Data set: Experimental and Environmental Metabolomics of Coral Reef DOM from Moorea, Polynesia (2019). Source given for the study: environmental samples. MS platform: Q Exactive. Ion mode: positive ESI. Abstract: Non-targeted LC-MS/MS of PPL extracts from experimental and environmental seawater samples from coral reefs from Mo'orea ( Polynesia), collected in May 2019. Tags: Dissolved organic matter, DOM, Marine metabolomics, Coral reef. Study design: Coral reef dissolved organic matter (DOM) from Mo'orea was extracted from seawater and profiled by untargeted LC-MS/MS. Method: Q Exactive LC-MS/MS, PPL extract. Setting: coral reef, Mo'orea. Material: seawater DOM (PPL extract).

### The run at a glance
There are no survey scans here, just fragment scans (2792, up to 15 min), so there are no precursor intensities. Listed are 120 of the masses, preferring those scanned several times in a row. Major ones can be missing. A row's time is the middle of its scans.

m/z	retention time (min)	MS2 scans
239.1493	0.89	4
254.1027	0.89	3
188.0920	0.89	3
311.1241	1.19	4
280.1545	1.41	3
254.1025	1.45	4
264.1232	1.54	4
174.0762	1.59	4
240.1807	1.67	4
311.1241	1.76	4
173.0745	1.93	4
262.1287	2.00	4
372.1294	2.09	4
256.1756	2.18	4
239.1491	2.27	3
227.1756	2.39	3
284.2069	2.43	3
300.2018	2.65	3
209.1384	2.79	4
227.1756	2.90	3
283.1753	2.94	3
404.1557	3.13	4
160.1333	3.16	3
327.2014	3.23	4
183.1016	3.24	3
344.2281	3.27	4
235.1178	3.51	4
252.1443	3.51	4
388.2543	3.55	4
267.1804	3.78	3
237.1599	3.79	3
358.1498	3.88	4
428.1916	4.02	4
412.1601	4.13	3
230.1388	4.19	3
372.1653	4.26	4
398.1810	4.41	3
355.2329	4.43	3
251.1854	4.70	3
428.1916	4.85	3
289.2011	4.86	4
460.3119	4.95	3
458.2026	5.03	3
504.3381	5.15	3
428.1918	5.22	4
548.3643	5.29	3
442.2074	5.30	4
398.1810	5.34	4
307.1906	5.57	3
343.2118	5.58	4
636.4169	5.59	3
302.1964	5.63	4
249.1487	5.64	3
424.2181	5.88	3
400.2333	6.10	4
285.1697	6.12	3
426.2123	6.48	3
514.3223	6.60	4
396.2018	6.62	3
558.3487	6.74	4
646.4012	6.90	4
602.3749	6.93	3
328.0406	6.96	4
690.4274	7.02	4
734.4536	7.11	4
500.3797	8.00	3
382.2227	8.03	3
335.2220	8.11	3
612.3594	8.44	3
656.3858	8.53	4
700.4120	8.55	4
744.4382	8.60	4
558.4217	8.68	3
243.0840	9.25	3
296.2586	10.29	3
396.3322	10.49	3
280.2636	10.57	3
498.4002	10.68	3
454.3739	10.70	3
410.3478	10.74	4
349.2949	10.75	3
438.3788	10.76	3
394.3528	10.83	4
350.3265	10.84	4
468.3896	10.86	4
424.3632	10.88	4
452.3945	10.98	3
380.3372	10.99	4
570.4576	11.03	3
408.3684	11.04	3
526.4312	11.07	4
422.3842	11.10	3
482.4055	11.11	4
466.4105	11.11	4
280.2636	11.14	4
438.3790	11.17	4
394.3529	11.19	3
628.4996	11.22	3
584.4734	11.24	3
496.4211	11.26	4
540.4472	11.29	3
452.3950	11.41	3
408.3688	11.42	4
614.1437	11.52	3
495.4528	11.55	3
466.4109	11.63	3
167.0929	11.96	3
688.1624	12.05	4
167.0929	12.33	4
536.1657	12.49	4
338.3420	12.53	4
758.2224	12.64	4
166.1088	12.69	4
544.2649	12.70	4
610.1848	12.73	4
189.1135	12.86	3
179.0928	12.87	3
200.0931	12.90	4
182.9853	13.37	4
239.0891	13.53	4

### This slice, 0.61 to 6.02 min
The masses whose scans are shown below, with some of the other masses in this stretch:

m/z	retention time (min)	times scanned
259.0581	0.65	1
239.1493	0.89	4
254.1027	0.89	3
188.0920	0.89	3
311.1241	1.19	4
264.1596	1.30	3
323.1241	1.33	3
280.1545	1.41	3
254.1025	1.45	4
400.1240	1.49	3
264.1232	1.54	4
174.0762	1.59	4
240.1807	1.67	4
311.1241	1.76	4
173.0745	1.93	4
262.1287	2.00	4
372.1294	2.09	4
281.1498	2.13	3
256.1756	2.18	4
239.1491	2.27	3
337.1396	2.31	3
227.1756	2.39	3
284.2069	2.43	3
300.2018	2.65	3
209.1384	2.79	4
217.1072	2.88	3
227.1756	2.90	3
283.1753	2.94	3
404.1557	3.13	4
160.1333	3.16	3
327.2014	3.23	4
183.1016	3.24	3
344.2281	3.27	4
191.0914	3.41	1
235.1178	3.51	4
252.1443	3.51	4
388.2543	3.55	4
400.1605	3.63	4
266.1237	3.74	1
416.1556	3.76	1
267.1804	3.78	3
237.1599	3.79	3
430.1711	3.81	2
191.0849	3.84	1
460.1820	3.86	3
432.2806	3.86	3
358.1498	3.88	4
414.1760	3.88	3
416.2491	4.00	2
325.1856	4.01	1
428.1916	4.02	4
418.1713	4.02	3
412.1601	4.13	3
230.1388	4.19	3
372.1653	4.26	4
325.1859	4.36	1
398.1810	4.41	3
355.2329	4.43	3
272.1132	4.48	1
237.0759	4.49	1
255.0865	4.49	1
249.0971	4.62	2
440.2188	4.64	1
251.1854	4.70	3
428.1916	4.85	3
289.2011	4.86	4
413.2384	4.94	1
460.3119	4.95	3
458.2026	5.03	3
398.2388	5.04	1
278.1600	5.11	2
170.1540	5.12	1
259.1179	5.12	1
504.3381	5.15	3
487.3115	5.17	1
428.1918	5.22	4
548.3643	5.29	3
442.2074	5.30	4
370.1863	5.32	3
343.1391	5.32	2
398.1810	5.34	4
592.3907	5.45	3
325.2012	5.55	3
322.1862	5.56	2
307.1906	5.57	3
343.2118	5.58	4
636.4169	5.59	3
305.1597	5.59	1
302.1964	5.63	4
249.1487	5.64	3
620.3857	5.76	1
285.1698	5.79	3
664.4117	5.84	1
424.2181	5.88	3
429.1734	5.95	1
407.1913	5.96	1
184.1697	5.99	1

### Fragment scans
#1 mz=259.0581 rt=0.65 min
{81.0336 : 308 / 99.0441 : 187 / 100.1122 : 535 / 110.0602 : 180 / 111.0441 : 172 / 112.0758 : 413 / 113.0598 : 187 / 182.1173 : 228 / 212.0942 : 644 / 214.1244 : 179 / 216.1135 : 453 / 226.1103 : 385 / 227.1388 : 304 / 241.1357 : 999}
Best ion formula, uncertain: C12H12NaO5+. This ion alone may not settle the call.

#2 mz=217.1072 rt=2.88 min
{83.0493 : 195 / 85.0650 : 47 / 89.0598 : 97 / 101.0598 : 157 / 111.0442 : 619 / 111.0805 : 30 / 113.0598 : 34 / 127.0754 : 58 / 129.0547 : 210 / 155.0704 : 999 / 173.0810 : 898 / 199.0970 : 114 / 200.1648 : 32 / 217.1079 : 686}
[M+H]+ of C10H16O5; a weak lead is Lactone G (AA-DEG), O=C1CCCCC(=O)OCCOCCO1 or something close to it. (p = 0.61).
Candidates for C10H16O5 [M+H]+, with the chance of each:
  Lactone G (AA-DEG), O=C1CCCCC(=O)OCCOCCO1, p=22%
  something else, p=78%
Peak formulas, by exact mass:
  83.0493 C5H7O+ (C5H10O4 lost)
  85.0650 C5H9O+ (C5H8O4 lost)
  89.0598 C4H9O2+ (C6H8O3 lost)
  101.0598 C5H9O2+ (C5H8O3 lost)
  111.0442 C6H7O2+ (C4H10O3 lost)
  127.0754 C7H11O2+ (C3H6O3 lost)
  129.0547 C6H9O3+ (C4H8O2 lost)
  155.0704 C8H11O3+ (C2H6O2 lost)
  173.0810 C8H13O4+ (C2H4O lost)
  199.0970 C10H15O4+ (H2O lost)
  217.1079 C10H17O5+ precursor

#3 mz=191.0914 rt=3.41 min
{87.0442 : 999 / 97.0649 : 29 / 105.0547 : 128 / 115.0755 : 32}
Ion C8H15O5+, likely [M+H]+ of C8H14O5; structure open. (p = 0.88).
Candidates for C8H14O5 [M+H]+, with the chance of each:
  CC(O)CC(=O)OC(C)CC(=O)O, p=14%
  something else, p=86%
Peak formulas, by exact mass:
  87.0442 C4H7O2+ (C4H8O3 lost)
  105.0547 C4H9O3+ (C4H6O2 lost)

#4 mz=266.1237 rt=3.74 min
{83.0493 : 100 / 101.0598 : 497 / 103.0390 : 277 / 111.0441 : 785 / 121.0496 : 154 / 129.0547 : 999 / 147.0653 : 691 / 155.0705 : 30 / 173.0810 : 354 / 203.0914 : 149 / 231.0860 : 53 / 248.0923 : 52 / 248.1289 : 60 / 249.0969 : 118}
The ion is C10H20NO7+. (p = 1.00).
Peak formulas, by exact mass:
  83.0493 C5H7O+ (C5H13NO6 lost)
  101.0598 C5H9O2+ (C5H11NO5 lost)
  103.0390 C4H7O3+ (C6H13NO4 lost)
  111.0441 C6H7O2+
  121.0496 C4H9O4+ (C6H11NO3 lost)
  129.0547 C6H9O3+ (C4H11NO4 lost)
  147.0653 C6H11O4+ (C4H9NO3 lost)
  173.0810 C8H13O4+ (C2H7NO3 lost)
  203.0914 C9H15O5+ (CH5NO2 lost)
  231.0860 C10H15O6+ (H2O + NH3 lost)
  249.0969 C10H17O7+ (NH3 lost)

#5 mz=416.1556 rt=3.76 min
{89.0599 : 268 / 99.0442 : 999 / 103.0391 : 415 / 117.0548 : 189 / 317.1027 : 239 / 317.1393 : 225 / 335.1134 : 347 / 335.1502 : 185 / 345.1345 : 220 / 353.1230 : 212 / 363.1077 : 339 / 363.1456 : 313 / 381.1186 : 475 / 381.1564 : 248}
Ion C18H26NO10+, likely [M+NH4]+ of C18H22O10; structure open. (p = 0.96).
Peak formulas, by exact mass:
  89.0599 C4H9O2+
  99.0442 C5H7O2+
  103.0391 C4H7O3+
  117.0548 C5H9O3+
  317.1027 C17H17O6+
  335.1134 C17H19O7+
  353.1230 C17H21O8+ (CH5NO2 lost)
  363.1077 C18H19O8+ (2 H2O + NH3 lost)
  381.1186 C18H21O9+ (H2O + NH3 lost)

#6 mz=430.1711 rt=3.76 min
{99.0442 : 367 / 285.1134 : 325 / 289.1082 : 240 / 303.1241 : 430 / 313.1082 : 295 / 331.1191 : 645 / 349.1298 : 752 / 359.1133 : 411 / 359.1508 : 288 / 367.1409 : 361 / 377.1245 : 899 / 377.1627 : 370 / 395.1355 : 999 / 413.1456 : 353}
Ion C19H28NO10+, likely [M+NH4]+ of C19H24O10; structure open. (p = 0.97).
Peak formulas, by exact mass:
  99.0442 C5H7O2+
  285.1134 C17H17O4+
  289.1082 C16H17O5+
  303.1241 C17H19O5+
  313.1082 C18H17O5+
  331.1191 C18H19O6+
  349.1298 C18H21O7+
  359.1133 C19H19O7+
  377.1245 C19H21O8+ (2 H2O + NH3 lost)
  395.1355 C19H23O9+ (H2O + NH3 lost)
  413.1456 C19H25O10+ (NH3 lost)

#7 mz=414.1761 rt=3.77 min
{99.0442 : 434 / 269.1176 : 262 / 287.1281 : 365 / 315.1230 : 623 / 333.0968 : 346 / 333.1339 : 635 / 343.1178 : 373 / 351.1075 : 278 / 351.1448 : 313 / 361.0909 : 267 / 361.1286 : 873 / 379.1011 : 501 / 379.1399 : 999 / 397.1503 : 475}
Ion C19H28NO9+, likely [M+NH4]+ of C19H24O9; structure open. (p = 0.98).
Peak formulas, by exact mass:
  99.0442 C5H7O2+
  269.1176 C17H17O3+
  287.1281 C17H19O4+
  315.1230 C18H19O5+
  333.0968 C17H17O7+
  333.1339 C18H21O6+
  343.1178 C19H19O6+
  351.1075 C17H19O8+
  351.1448 C18H23O7+ (CH5NO2 lost)
  361.1286 C19H21O7+ (2 H2O + NH3 lost)
  379.1399 C19H23O8+ (H2O + NH3 lost)
  397.1503 C19H25O9+ (NH3 lost)

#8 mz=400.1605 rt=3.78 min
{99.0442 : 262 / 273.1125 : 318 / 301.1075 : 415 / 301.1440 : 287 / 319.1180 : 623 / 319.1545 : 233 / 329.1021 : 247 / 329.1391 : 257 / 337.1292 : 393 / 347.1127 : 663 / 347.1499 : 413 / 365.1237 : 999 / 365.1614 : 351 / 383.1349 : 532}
The ion is C18H26NO9+. (p = 1.00).
Peak formulas, by exact mass:
  99.0442 C5H7O2+
  273.1125 C16H17O4+
  301.1075 C17H17O5+
  319.1180 C17H19O6+
  329.1021 C18H17O6+
  337.1292 C17H21O7+ (CH5NO2 lost)
  347.1127 C18H19O7+ (2 H2O + NH3 lost)
  365.1237 C18H21O8+ (H2O + NH3 lost)
  383.1349 C18H23O9+ (NH3 lost)

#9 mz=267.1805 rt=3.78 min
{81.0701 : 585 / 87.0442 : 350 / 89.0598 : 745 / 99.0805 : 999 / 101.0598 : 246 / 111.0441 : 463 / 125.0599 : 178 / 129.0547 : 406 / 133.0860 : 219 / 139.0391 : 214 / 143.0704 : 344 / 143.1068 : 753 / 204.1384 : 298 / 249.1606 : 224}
Ion C12H27O6+, likely [M+H]+ of C12H26O6; structure open. (p = 0.97).
Peak formulas, by exact mass:
  81.0701 C6H9+
  87.0442 C4H7O2+
  89.0598 C4H9O2+ (C8H18O4 lost)
  99.0805 C6H11O+
  101.0598 C5H9O2+
  111.0441 C6H7O2+
  125.0599 C7H9O2+
  129.0547 C6H9O3+
  133.0860 C6H13O3+ (C6H14O3 lost)
  143.0704 C7H11O3+
  143.1068 C8H15O2+

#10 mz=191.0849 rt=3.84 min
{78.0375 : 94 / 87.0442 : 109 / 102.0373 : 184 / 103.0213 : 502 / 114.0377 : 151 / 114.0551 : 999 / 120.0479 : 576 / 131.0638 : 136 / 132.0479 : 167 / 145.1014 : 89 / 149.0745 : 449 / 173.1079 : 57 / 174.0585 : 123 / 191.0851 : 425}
The ion is C7H15N2O2S+. (p = 1.00). Likely class: Carboxylic acids and derivatives.
Peak formulas, by exact mass:
  78.0375 C2H8NS+ (C5H7NO2 lost)
  87.0442 C4H7O2+ (C3H8N2S lost)
  102.0373 C4H8NS+ (C3H7NO2 lost)
  103.0213 C4H7OS+ (C3H8N2O lost)
  114.0377 C5H8NS+ (C2H7NO2 lost)
  114.0551 C5H8NO2+ (C2H7NS lost)
  120.0479 C4H10NOS+ (C3H5NO lost)
  131.0638 C5H11N2S+ (C2H4O2 lost)
  132.0479 C5H10NOS+ (C2H5NO lost)
  149.0745 C5H13N2OS+ (C2H2O lost)
  174.0585 C7H12NO2S+ (NH3 lost)
  191.0851 C7H15N2O2S+ precursor

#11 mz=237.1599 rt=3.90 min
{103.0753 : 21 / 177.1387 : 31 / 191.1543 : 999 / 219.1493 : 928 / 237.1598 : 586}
Ion C13H21N2O2+, likely [M+H]+ of C13H20N2O2; structure open. (p = 0.78).
Peak formulas, by exact mass:
  191.1543 C12H19N2+ (CH2O2 lost)
  219.1493 C13H19N2O+ (H2O lost)
  237.1598 C13H21N2O2+ precursor

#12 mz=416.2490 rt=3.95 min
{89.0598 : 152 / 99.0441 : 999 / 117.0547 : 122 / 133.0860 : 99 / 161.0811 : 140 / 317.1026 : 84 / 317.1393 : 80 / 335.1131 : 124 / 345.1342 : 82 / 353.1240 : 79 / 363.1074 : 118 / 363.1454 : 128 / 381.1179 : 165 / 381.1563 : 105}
Ion C17H38NO10+, likely [M+NH4]+ of C17H34O10; structure open. (p = 0.97).
Peak formulas, by exact mass:
  89.0598 C4H9O2+
  99.0441 C5H7O2+
  117.0547 C5H9O3+
  133.0860 C6H13O3+
  161.0811 C7H13O4+

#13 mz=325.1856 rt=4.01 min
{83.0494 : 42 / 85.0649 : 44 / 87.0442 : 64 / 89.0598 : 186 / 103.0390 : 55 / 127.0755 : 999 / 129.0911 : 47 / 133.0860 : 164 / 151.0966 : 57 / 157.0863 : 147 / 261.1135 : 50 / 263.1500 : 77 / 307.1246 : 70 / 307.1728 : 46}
Ion C14H29O8+, likely [M+H]+ of C14H28O8; structure open. (p = 0.95).
Peak formulas, by exact mass:
  83.0494 C5H7O+
  85.0649 C5H9O+
  87.0442 C4H7O2+
  89.0598 C4H9O2+
  103.0390 C4H7O3+
  127.0755 C7H11O2+
  129.0911 C7H13O2+ (C7H16O6 lost)
  133.0860 C6H13O3+ (C8H16O5 lost)
  151.0966 C6H15O4+ (C8H14O4 lost)
  157.0863 C8H13O3+
  263.1500 C12H23O6+ (C2H6O2 lost)

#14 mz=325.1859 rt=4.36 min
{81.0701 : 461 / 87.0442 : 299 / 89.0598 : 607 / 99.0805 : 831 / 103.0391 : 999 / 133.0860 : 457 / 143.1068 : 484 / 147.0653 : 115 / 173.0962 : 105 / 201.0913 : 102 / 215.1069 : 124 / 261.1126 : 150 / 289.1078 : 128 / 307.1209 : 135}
Ion C14H29O8+, likely [M+H]+ of C14H28O8; structure open. (p = 0.91).
Peak formulas, by exact mass:
  81.0701 C6H9+
  87.0442 C4H7O2+
  89.0598 C4H9O2+
  99.0805 C6H11O+
  103.0391 C4H7O3+
  133.0860 C6H13O3+ (C8H16O5 lost)
  143.1068 C8H15O2+ (C6H14O6 lost)
  147.0653 C6H11O4+ (C8H18O4 lost)
  173.0962 C12H13O+

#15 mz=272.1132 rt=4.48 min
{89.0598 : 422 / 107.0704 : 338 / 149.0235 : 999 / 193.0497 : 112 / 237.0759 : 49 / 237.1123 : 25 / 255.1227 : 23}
[M+NH4]+ of C12H14O6; best candidate, uncertain: 2-[2-(2-hydroxyethoxy)ethoxycarbonyl]benzoic acid, O=C(O)c1ccccc1C(=O)OCCOCCO. (p = 0.65). Likely class: Benzene and substituted derivatives.
Candidates for C12H14O6 [M+NH4]+, with the chance of each:
  2-[2-(2-hydroxyethoxy)ethoxycarbonyl]benzoic acid, O=C(O)c1ccccc1C(=O)OCCOCCO, p=65%
  something else, p=35%
Peak formulas, by exact mass:
  89.0598 C4H9O2+ (C8H9NO4 lost)
  107.0704 C4H11O3+ (C8H7NO3 lost)
  149.0235 C8H5O3+
  193.0497 C10H9O4+
  237.0759 C12H13O5+ (H2O + NH3 lost)

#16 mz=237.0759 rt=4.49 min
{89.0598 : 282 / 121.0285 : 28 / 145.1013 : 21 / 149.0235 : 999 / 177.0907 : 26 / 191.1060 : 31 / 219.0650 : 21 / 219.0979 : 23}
Elutes with scan 15, and together they fit one molecule, C12H14O6, as [M+NH4]+ there and [M+H-H2O]+ here. That would make the ion C12H13O5+.
Peak formulas, by exact mass:
  89.0598 C4H9O2+ (C8H4O3 lost)
  149.0235 C8H5O3+ (C4H8O2 lost)

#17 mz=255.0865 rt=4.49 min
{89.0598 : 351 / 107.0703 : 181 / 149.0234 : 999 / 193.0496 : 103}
Elutes with scan 15, and the two masses fit one molecule, C12H14O6, as [M+NH4]+ there and [M+H]+ here. [M+H]+ of C12H14O6; best candidate, uncertain: 2-[2-(2-hydroxyethoxy)ethoxycarbonyl]benzoic acid, O=C(O)c1ccccc1C(=O)OCCOCCO. (p = 0.57).
Candidates for C12H14O6 [M+H]+, with the chance of each:
  2-[2-(2-hydroxyethoxy)ethoxycarbonyl]benzoic acid, O=C(O)c1ccccc1C(=O)OCCOCCO, p=57%
  bis(2-hydroxyethyl) benzene-1,2-dicarboxylate, O=C(OCCO)c1ccccc1C(=O)OCCO, p=5%
  something else, p=38%
Peak formulas, by exact mass:
  89.0598 C4H9O2+ (C8H6O4 lost)
  107.0703 C4H11O3+ (C8H4O3 lost)
  149.0234 C8H5O3+ (C4H10O3 lost)
  193.0496 C10H9O4+ (C2H6O2 lost)

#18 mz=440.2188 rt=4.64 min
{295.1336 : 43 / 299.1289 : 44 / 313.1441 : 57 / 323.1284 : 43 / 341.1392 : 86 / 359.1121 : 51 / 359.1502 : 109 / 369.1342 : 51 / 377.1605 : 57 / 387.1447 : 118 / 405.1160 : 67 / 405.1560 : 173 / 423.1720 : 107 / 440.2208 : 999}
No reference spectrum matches. Formula: undetermined.

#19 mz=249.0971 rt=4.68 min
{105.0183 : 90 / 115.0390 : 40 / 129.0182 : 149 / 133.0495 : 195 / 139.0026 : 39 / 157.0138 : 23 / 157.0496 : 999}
Ion C10H17O7+, likely [M+H]+ of C10H16O7; structure open. (p = 1.00). Likely class: Carboxylic acids and derivatives.
Candidates for C10H16O7 [M+H]+, with the chance of each:
  5-ethoxy-3-ethoxycarbonyl-3-hydroxy-5-oxopentanoic acid, CCOC(=O)CC(O)(CC(=O)O)C(=O)OCC, p=19%
  CCOC(=O)CC(O)(CC(=O)OCC)C(=O)O, p=16%
  something else, p=65%
Peak formulas, by exact mass:
  105.0183 C3H5O4+ (C7H12O3 lost)
  115.0390 C5H7O3+ (C5H10O4 lost)
  129.0182 C5H5O4+ (C5H12O3 lost)
  133.0495 C5H9O4+ (C5H8O3 lost)
  157.0496 C7H9O4+ (C3H8O3 lost)

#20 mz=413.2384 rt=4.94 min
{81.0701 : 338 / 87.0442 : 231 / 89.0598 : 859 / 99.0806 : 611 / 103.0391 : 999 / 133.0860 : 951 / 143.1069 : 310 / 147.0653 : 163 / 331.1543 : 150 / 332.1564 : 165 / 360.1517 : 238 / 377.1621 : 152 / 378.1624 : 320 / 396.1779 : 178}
Ion C18H37O10+, likely [M+H]+ of C18H36O10; structure open. (p = 0.96).
Peak formulas, by exact mass:
  81.0701 C6H9+
  87.0442 C4H7O2+
  89.0598 C4H9O2+
  99.0806 C6H11O+
  103.0391 C4H7O3+
  133.0860 C6H13O3+
  143.1069 C8H15O2+
  147.0653 C6H11O4+

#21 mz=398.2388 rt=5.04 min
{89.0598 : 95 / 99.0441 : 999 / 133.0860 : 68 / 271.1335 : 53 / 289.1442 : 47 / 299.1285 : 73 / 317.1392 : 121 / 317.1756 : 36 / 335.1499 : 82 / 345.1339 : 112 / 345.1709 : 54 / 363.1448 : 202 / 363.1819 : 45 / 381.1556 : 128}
Ion C17H36NO9+, likely [M+NH4]+ of C17H32O9; structure open. (p = 0.97).
Candidates for C17H32O9 [M+NH4]+, with the chance of each:
  C=CC(=O)OCCOCCOCCOCCOCCOCCOCCO, p=44%
  something else, p=56%
Peak formulas, by exact mass:
  89.0598 C4H9O2+
  99.0441 C5H7O2+
  133.0860 C6H13O3+

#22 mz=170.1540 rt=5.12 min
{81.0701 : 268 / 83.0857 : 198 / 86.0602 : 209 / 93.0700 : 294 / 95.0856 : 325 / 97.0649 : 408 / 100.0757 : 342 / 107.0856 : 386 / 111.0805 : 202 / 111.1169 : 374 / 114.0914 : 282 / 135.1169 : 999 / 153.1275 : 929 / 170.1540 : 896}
The ion is C10H20NO+. (p = 1.00).
Peak formulas, by exact mass:
  81.0701 C6H9+ (C4H11NO lost)
  83.0857 C6H11+ (C4H9NO lost)
  86.0602 C4H8NO+ (C6H12 lost)
  93.0700 C7H9+
  95.0856 C7H11+ (C3H9NO lost)
  97.0649 C6H9O+ (C4H11N lost)
  100.0757 C5H10NO+ (C5H10 lost)
  107.0856 C8H11+
  111.0805 C7H11O+ (C3H9N lost)
  111.1169 C8H15+ (C2H5NO lost)
  114.0914 C6H12NO+ (C4H8 lost)
  135.1169 C10H15+ (H2O + NH3 lost)
  153.1275 C10H17O+ (NH3 lost)
  170.1540 C10H20NO+ precursor

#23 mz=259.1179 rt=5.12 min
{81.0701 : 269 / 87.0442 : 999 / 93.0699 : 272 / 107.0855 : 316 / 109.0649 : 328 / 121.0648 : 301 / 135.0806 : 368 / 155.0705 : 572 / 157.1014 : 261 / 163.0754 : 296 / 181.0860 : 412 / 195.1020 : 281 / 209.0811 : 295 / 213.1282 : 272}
Ion C12H19O6+, likely [M+H]+ of C12H18O6; structure open. (p = 0.94).
Candidates for C12H18O6 [M+H]+, with the chance of each:
  CC(=O)C1(C)CC2(O)OC(C)(C(C)=O)OC2(C)O1, p=16%
  something else, p=84%
Peak formulas, by exact mass:
  81.0701 C6H9+ (C6H10O6 lost)
  87.0442 C4H7O2+ (C8H12O4 lost)
  93.0699 C7H9+ (C5H10O6 lost)
  107.0855 C8H11+ (C4H8O6 lost)
  109.0649 C7H9O+ (C5H10O5 lost)
  121.0648 C8H9O+ (C4H10O5 lost)
  135.0806 C9H11O+ (C3H8O5 lost)
  155.0705 C8H11O3+ (C4H8O3 lost)
  163.0754 C10H11O2+
  181.0860 C10H13O3+ (C2H6O3 lost)
  195.1020 C11H15O3+ (CH2O2 + H2O lost)
  209.0811 C11H13O4+

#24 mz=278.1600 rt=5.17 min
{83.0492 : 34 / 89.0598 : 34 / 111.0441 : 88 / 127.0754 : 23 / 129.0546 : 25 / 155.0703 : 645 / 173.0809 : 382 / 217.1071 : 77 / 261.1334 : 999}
The ion is C12H24NO6+. (p = 1.00).
Peak formulas, by exact mass:
  111.0441 C6H7O2+
  173.0809 C8H13O4+ (C4H11NO2 lost)
  217.1071 C10H17O5+ (C2H7NO lost)
  261.1334 C12H21O6+ (NH3 lost)

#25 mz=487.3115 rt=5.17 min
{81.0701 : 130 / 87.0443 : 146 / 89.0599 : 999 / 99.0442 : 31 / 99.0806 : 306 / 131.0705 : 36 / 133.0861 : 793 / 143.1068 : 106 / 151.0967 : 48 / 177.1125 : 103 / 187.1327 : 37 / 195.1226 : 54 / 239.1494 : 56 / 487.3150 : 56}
The ion is C22H47O11+. (p = 0.98). Likely class: Organooxygen compounds.
Peak formulas, by exact mass:
  81.0701 C6H9+
  87.0443 C4H7O2+
  89.0599 C4H9O2+
  99.0806 C6H11O+
  133.0861 C6H13O3+
  143.1068 C8H15O2+
  151.0967 C6H15O4+
  177.1125 C8H17O4+
  195.1226 C8H19O5+
  239.1494 C10H23O6+
  487.3150 C22H47O11+ precursor

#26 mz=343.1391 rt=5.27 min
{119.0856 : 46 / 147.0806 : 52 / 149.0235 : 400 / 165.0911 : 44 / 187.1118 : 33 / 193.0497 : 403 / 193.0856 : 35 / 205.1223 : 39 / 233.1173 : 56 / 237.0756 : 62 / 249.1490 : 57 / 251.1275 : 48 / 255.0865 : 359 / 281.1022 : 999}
[M+H]+ of C16H22O8; a weak lead is bis[2-(2-hydroxyethoxy)ethyl] benzene-1,4-dicarboxylate, O=C(OCCOCCO)c1ccc(C(=O)OCCOCCO)cc1 or something close to it. (p = 0.51).
Candidates for C16H22O8 [M+H]+, with the chance of each:
  bis[2-(2-hydroxyethoxy)ethyl] benzene-1,4-dicarboxylate, O=C(OCCOCCO)c1ccc(C(=O)OCCOCCO)cc1, p=27%
  bis[2-(2-hydroxyethoxy)ethyl] benzene-1,3-dicarboxylate, O=C(OCCOCCO)c1cccc(C(=O)OCCOCCO)c1, p=6%
  something else, p=67%
Peak formulas, by exact mass:
  119.0856 C9H11+
  147.0806 C10H11O+ (C6H12O7 lost)
  149.0235 C8H5O3+ (C8H18O5 lost)
  165.0911 C10H13O2+ (C6H10O6 lost)
  193.0497 C10H9O4+ (C6H14O4 lost)
  233.1173 C14H17O3+ (C2H6O5 lost)
  237.0756 C12H13O5+ (C4H10O3 lost)
  251.1275 C14H19O4+ (C2H4O4 lost)
  255.0865 C12H15O6+ (C4H8O2 lost)
  281.1022 C14H17O6+ (C2H6O2 lost)

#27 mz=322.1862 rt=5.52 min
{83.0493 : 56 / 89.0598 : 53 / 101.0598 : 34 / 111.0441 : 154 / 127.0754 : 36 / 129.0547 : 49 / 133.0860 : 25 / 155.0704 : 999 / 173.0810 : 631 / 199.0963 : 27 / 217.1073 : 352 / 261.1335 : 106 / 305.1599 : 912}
[M+NH4]+ of C14H24O7; best candidate, uncertain: 1,4,7,10,13-pentaoxacyclononadecane-14,19-dione, O=C1CCCCC(=O)OCCOCCOCCOCCO1. (p = 0.53).
Candidates for C14H24O7 [M+NH4]+, with the chance of each:
  1,4,7,10,13-pentaoxacyclononadecane-14,19-dione, O=C1CCCCC(=O)OCCOCCOCCOCCO1, p=53%
  something else, p=47%
Peak formulas, by exact mass:
  83.0493 C5H7O+
  89.0598 C4H9O2+
  111.0441 C6H7O2+
  129.0547 C6H9O3+ (C8H19NO4 lost)
  155.0704 C8H11O3+
  173.0810 C8H13O4+ (C6H15NO3 lost)
  217.1073 C10H17O5+ (C4H11NO2 lost)
  261.1335 C12H21O6+ (C2H7NO lost)
  305.1599 C14H25O7+ (NH3 lost)

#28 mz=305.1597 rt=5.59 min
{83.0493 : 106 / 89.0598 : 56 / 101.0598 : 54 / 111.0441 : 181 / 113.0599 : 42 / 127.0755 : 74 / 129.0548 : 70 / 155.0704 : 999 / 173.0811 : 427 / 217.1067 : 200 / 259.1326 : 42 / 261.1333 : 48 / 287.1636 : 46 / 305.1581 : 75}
Comes out with scan 27, and the two masses fit one molecule, C14H24O7, as [M+NH4]+ there and [M+H]+ here. The ion is then C14H25O7+.
Candidates, with the chance of each:
  1,4,7,10,13-pentaoxacyclononadecane-14,19-dione, O=C1CCCCC(=O)OCCOCCOCCOCCO1 as [M+H]+, p=18%
  bis[2-(2-hydroxyethoxy)ethyl] hexanedioate, O=C(CCCCC(=O)OCCOCCO)OCCOCCO as [M+H-H2O]+, p=4%
  something else, p=78%
Peak formulas, by exact mass:
  83.0493 C5H7O+
  89.0598 C4H9O2+
  101.0598 C5H9O2+
  111.0441 C6H7O2+ (C8H18O5 lost)
  113.0599 C6H9O2+ (C8H16O5 lost)
  127.0755 C7H11O2+ (C7H14O5 lost)
  129.0548 C6H9O3+ (C8H16O4 lost)
  155.0704 C8H11O3+ (C6H14O4 lost)
  173.0811 C8H13O4+ (C6H12O3 lost)
  217.1067 C10H17O5+ (C4H8O2 lost)
  261.1333 C12H21O6+ (C2H4O lost)
  305.1581 C14H25O7+ precursor

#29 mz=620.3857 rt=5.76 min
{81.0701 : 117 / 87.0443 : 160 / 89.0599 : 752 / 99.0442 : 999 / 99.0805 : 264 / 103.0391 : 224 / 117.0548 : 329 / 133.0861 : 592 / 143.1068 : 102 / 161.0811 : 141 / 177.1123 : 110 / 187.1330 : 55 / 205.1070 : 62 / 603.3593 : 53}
Ion C27H58NO14+, likely [M+NH4]+ of C27H54O14; structure open. (p = 0.95).
Peak formulas, by exact mass:
  81.0701 C6H9+
  87.0443 C4H7O2+
  89.0599 C4H9O2+
  99.0442 C5H7O2+
  99.0805 C6H11O+
  103.0391 C4H7O3+
  117.0548 C5H9O3+
  133.0861 C6H13O3+
  143.1068 C8H15O2+
  161.0811 C7H13O4+
  177.1123 C8H17O4+
  187.1330 C10H19O3+
  205.1070 C9H17O5+
  603.3593 C27H55O14+ (NH3 lost)

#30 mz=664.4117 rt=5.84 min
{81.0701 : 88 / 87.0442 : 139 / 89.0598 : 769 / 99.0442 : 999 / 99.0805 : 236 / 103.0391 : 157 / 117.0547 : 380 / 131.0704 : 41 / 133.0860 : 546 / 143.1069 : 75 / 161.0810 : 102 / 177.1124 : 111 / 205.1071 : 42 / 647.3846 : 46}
Ion C29H62NO15+, likely [M+NH4]+ of C29H58O15; structure open. (p = 0.96).
Peak formulas, by exact mass:
  81.0701 C6H9+
  87.0442 C4H7O2+
  89.0598 C4H9O2+
  99.0442 C5H7O2+
  99.0805 C6H11O+
  103.0391 C4H7O3+
  117.0547 C5H9O3+
  131.0704 C6H11O3+
  133.0860 C6H13O3+
  143.1069 C8H15O2+
  161.0810 C7H13O4+
  177.1124 C8H17O4+
  205.1071 C9H17O5+
  647.3846 C29H59O15+ (NH3 lost)

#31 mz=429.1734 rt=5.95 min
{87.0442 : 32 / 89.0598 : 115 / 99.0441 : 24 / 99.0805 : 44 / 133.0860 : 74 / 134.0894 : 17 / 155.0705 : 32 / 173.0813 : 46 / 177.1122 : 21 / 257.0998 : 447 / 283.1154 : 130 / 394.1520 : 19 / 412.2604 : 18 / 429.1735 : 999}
Ion C18H30NaO10+, likely [M+Na]+ of C18H30O10; structure open. (p = 0.94). Likely class: Carboxylic acids and derivatives.
Candidates for C18H30O10 [M+Na]+, with the chance of each:
  O=C(O)CCCCC(=O)OCCOCCOCCOC(=O)CCCCC(=O)O, p=38%
  something else, p=62%
Peak formulas, by exact mass:
  87.0442 C4H7O2+
  89.0598 C4H9O2+
  99.0441 C5H7O2+
  99.0805 C6H11O+
  133.0860 C6H13O3+
  155.0705 C8H11O3+
  173.0813 C8H13O4+
  177.1122 C8H17O4+
  257.0998 C10H18NaO6+ (C8H12O4 lost)
  283.1154 C12H20NaO6+ (C6H10O4 lost)
  429.1735 C18H30NaO10+ precursor

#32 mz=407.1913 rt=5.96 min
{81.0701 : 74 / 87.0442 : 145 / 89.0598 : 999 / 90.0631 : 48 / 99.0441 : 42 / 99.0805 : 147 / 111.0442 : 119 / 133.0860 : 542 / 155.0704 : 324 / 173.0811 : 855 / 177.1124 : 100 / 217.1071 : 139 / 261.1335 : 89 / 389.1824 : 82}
Comes out with scan 31, and the two masses fit one molecule, C18H30O10, as [M+Na]+ there and [M+H]+ here. So this ion is probably C18H31O10+.
Peak formulas, by exact mass:
  81.0701 C6H9+
  87.0442 C4H7O2+
  89.0598 C4H9O2+
  99.0441 C5H7O2+
  99.0805 C6H11O+
  111.0442 C6H7O2+
  133.0860 C6H13O3+
  155.0704 C8H11O3+
  173.0811 C8H13O4+
  177.1124 C8H17O4+
  217.1071 C10H17O5+ (C8H14O5 lost)
  261.1335 C12H21O6+ (C6H10O4 lost)
  389.1824 C18H29O9+ (H2O lost)

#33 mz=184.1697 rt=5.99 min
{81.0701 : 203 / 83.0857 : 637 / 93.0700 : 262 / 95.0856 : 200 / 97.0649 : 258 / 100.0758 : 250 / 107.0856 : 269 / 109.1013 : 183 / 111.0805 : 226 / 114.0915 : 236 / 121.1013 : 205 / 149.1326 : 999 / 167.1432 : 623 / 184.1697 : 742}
The ion is C11H22NO+. (p = 1.00).
Peak formulas, by exact mass:
  81.0701 C6H9+ (C5H13NO lost)
  83.0857 C6H11+ (C5H11NO lost)
  93.0700 C7H9+
  95.0856 C7H11+ (C4H11NO lost)
  97.0649 C6H9O+ (C5H13N lost)
  100.0758 C5H10NO+ (C6H12 lost)
  107.0856 C8H11+
  109.1013 C8H13+ (C3H9NO lost)
  111.0805 C7H11O+ (C4H11N lost)
  114.0915 C6H12NO+ (C5H10 lost)
  121.1013 C9H13+
  149.1326 C11H17+ (H2O + NH3 lost)
  167.1432 C11H19O+ (NH3 lost)
  184.1697 C11H22NO+ precursor

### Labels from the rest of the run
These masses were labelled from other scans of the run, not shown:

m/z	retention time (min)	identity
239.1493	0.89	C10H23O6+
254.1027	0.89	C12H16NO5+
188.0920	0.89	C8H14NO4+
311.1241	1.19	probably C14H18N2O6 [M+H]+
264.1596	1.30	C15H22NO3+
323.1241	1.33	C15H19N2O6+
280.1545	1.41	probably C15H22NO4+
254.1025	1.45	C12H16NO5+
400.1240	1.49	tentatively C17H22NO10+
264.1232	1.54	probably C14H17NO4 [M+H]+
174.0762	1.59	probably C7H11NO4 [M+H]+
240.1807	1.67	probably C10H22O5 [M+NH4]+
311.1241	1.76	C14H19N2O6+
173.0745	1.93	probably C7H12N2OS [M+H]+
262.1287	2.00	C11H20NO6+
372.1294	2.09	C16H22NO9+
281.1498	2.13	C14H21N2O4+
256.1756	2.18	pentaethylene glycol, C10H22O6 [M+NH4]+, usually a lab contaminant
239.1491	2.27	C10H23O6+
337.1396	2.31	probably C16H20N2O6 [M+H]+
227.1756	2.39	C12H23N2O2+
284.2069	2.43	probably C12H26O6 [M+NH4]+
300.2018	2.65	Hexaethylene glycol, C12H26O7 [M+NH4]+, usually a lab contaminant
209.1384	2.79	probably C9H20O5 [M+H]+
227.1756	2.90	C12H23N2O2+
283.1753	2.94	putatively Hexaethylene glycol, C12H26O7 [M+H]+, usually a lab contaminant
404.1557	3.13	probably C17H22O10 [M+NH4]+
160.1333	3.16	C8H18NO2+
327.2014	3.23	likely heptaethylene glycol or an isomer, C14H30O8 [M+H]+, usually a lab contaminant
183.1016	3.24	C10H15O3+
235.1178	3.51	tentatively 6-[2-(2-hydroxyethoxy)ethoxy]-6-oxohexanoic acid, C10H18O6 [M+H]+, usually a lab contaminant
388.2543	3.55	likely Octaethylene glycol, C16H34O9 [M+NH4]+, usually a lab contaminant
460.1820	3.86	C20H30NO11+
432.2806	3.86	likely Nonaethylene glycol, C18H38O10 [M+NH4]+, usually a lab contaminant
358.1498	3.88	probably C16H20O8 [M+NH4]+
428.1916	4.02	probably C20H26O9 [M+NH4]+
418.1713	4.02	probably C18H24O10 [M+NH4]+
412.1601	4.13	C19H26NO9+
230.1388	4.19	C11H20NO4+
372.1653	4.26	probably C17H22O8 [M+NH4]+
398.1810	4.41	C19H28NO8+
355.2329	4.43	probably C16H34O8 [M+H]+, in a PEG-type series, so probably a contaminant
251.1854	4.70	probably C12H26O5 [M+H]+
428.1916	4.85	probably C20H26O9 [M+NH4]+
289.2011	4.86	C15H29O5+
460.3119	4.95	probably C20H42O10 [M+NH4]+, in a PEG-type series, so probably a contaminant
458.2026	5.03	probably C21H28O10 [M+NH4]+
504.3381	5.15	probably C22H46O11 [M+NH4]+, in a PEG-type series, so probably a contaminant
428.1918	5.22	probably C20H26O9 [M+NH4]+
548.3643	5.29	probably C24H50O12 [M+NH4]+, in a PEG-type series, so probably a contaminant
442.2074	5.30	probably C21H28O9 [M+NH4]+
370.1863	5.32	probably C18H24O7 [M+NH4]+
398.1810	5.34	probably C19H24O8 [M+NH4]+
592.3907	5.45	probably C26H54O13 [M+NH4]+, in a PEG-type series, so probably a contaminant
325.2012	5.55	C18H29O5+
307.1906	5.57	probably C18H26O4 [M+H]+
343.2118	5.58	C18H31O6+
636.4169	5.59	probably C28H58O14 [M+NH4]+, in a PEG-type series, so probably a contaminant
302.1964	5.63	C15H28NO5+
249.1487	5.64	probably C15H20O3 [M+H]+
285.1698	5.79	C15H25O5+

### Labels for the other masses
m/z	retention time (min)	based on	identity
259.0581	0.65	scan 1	tentatively C12H12NaO5+
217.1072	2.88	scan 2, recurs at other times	tentatively Lactone G (AA-DEG) or an isomer, C10H16O5 [M+H]+, usually a lab contaminant (perhaps background, or a peak's tail)
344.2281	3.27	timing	probably [M+NH4]+ of the molecule that gives 327.2014 (likely heptaethylene glycol or an isomer), usually a lab contaminant
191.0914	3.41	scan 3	probably C8H14O5 [M+H]+
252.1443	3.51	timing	probably [M+NH4]+ of the molecule that gives 235.1178 (C10H18O6), usually a lab contaminant
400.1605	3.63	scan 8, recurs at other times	C18H26NO9+ (perhaps background, or a peak's tail)
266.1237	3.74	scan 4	C10H20NO7+
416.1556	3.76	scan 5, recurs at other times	probably C18H22O10 [M+NH4]+ (perhaps background, or a peak's tail)
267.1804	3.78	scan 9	probably C12H26O6 [M+H]+, in a PEG-type series, so probably a contaminant
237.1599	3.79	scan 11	probably C13H20N2O2 [M+H]+
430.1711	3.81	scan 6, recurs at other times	probably C19H24O10 [M+NH4]+ (perhaps background, or a peak's tail)
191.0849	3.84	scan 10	C7H15N2O2S+
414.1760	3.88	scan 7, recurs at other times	probably C19H24O9 [M+NH4]+ (perhaps background, or a peak's tail)
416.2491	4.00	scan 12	probably C17H34O10 [M+NH4]+, in a PEG-type series, so probably a contaminant
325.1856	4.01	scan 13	probably C14H28O8 [M+H]+
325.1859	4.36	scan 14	probably C14H28O8 [M+H]+
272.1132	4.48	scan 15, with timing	probably [M+NH4]+ of the molecule that gives 255.0865 (C12H14O6), usually a lab contaminant
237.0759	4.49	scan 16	C12H13O5+
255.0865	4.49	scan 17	tentatively 2-[2-(2-hydroxyethoxy)ethoxycarbonyl]benzoic acid, C12H14O6 [M+H]+, usually a lab contaminant
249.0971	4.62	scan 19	probably C10H16O7 [M+H]+
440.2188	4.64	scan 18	not assigned
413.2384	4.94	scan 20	probably C18H36O10 [M+H]+
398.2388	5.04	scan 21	probably C17H32O9 [M+NH4]+
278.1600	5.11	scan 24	C12H24NO6+
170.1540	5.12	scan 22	C10H20NO+
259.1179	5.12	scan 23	probably C12H18O6 [M+H]+
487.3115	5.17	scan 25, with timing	probably [M+H]+ of the molecule that gives 504.3381 (C22H46O11), in a PEG-type series, so probably a contaminant
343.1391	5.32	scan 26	tentatively bis[2-(2-hydroxyethoxy)ethyl] benzene-1,4-dicarboxylate or an isomer, C16H22O8 [M+H]+, usually a lab contaminant
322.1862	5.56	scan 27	tentatively 1,4,7,10,13-pentaoxacyclononadecane-14,19-dione, C14H24O7 [M+NH4]+, usually a lab contaminant
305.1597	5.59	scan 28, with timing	probably [M+H]+ of the molecule that gives 322.1862 (C14H24O7), usually a lab contaminant
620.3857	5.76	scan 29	probably C27H54O14 [M+NH4]+
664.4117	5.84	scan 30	probably C29H58O15 [M+NH4]+
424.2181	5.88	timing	probably [M+NH4]+ of the molecule that gives 429.1734 (C18H30O10)
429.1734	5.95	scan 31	probably C18H30O10 [M+Na]+
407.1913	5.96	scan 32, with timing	probably [M+H]+ of the molecule that gives 429.1734 (C18H30O10)
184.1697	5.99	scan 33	C11H22NO+

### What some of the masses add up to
- At 3.23 min, 2 masses probably come from one molecule, likely heptaethylene glycol or an isomer (C14H30O8), usually a lab contaminant: 327.2014 [M+H]+ and 344.2281 [M+NH4]+.
- At 3.51 min, 2 masses probably come from one molecule, tentatively 6-[2-(2-hydroxyethoxy)ethoxy]-6-oxohexanoic acid (C10H18O6), usually a lab contaminant: 235.1178 [M+H]+ and 252.1443 [M+NH4]+.
- At 4.49 min, 2 masses probably come from one molecule, tentatively 2-[2-(2-hydroxyethoxy)ethoxycarbonyl]benzoic acid (C12H14O6), usually a lab contaminant: 255.0865 [M+H]+ and 272.1132 [M+NH4]+.
- At 5.15 min, 2 masses probably come from one molecule, C22H46O11, in a PEG-type series, so probably a contaminant: 504.3381 [M+NH4]+ and 487.3115 [M+H]+.
- At 5.56 min, 2 masses probably come from one molecule, tentatively 1,4,7,10,13-pentaoxacyclononadecane-14,19-dione (C14H24O7), usually a lab contaminant: 322.1862 [M+NH4]+ and 305.1597 [M+H]+.
- At 5.95 min, 3 masses probably come from one molecule, C18H30O10: 429.1734 [M+Na]+, 407.1913 [M+H]+ and 424.2181 [M+NH4]+.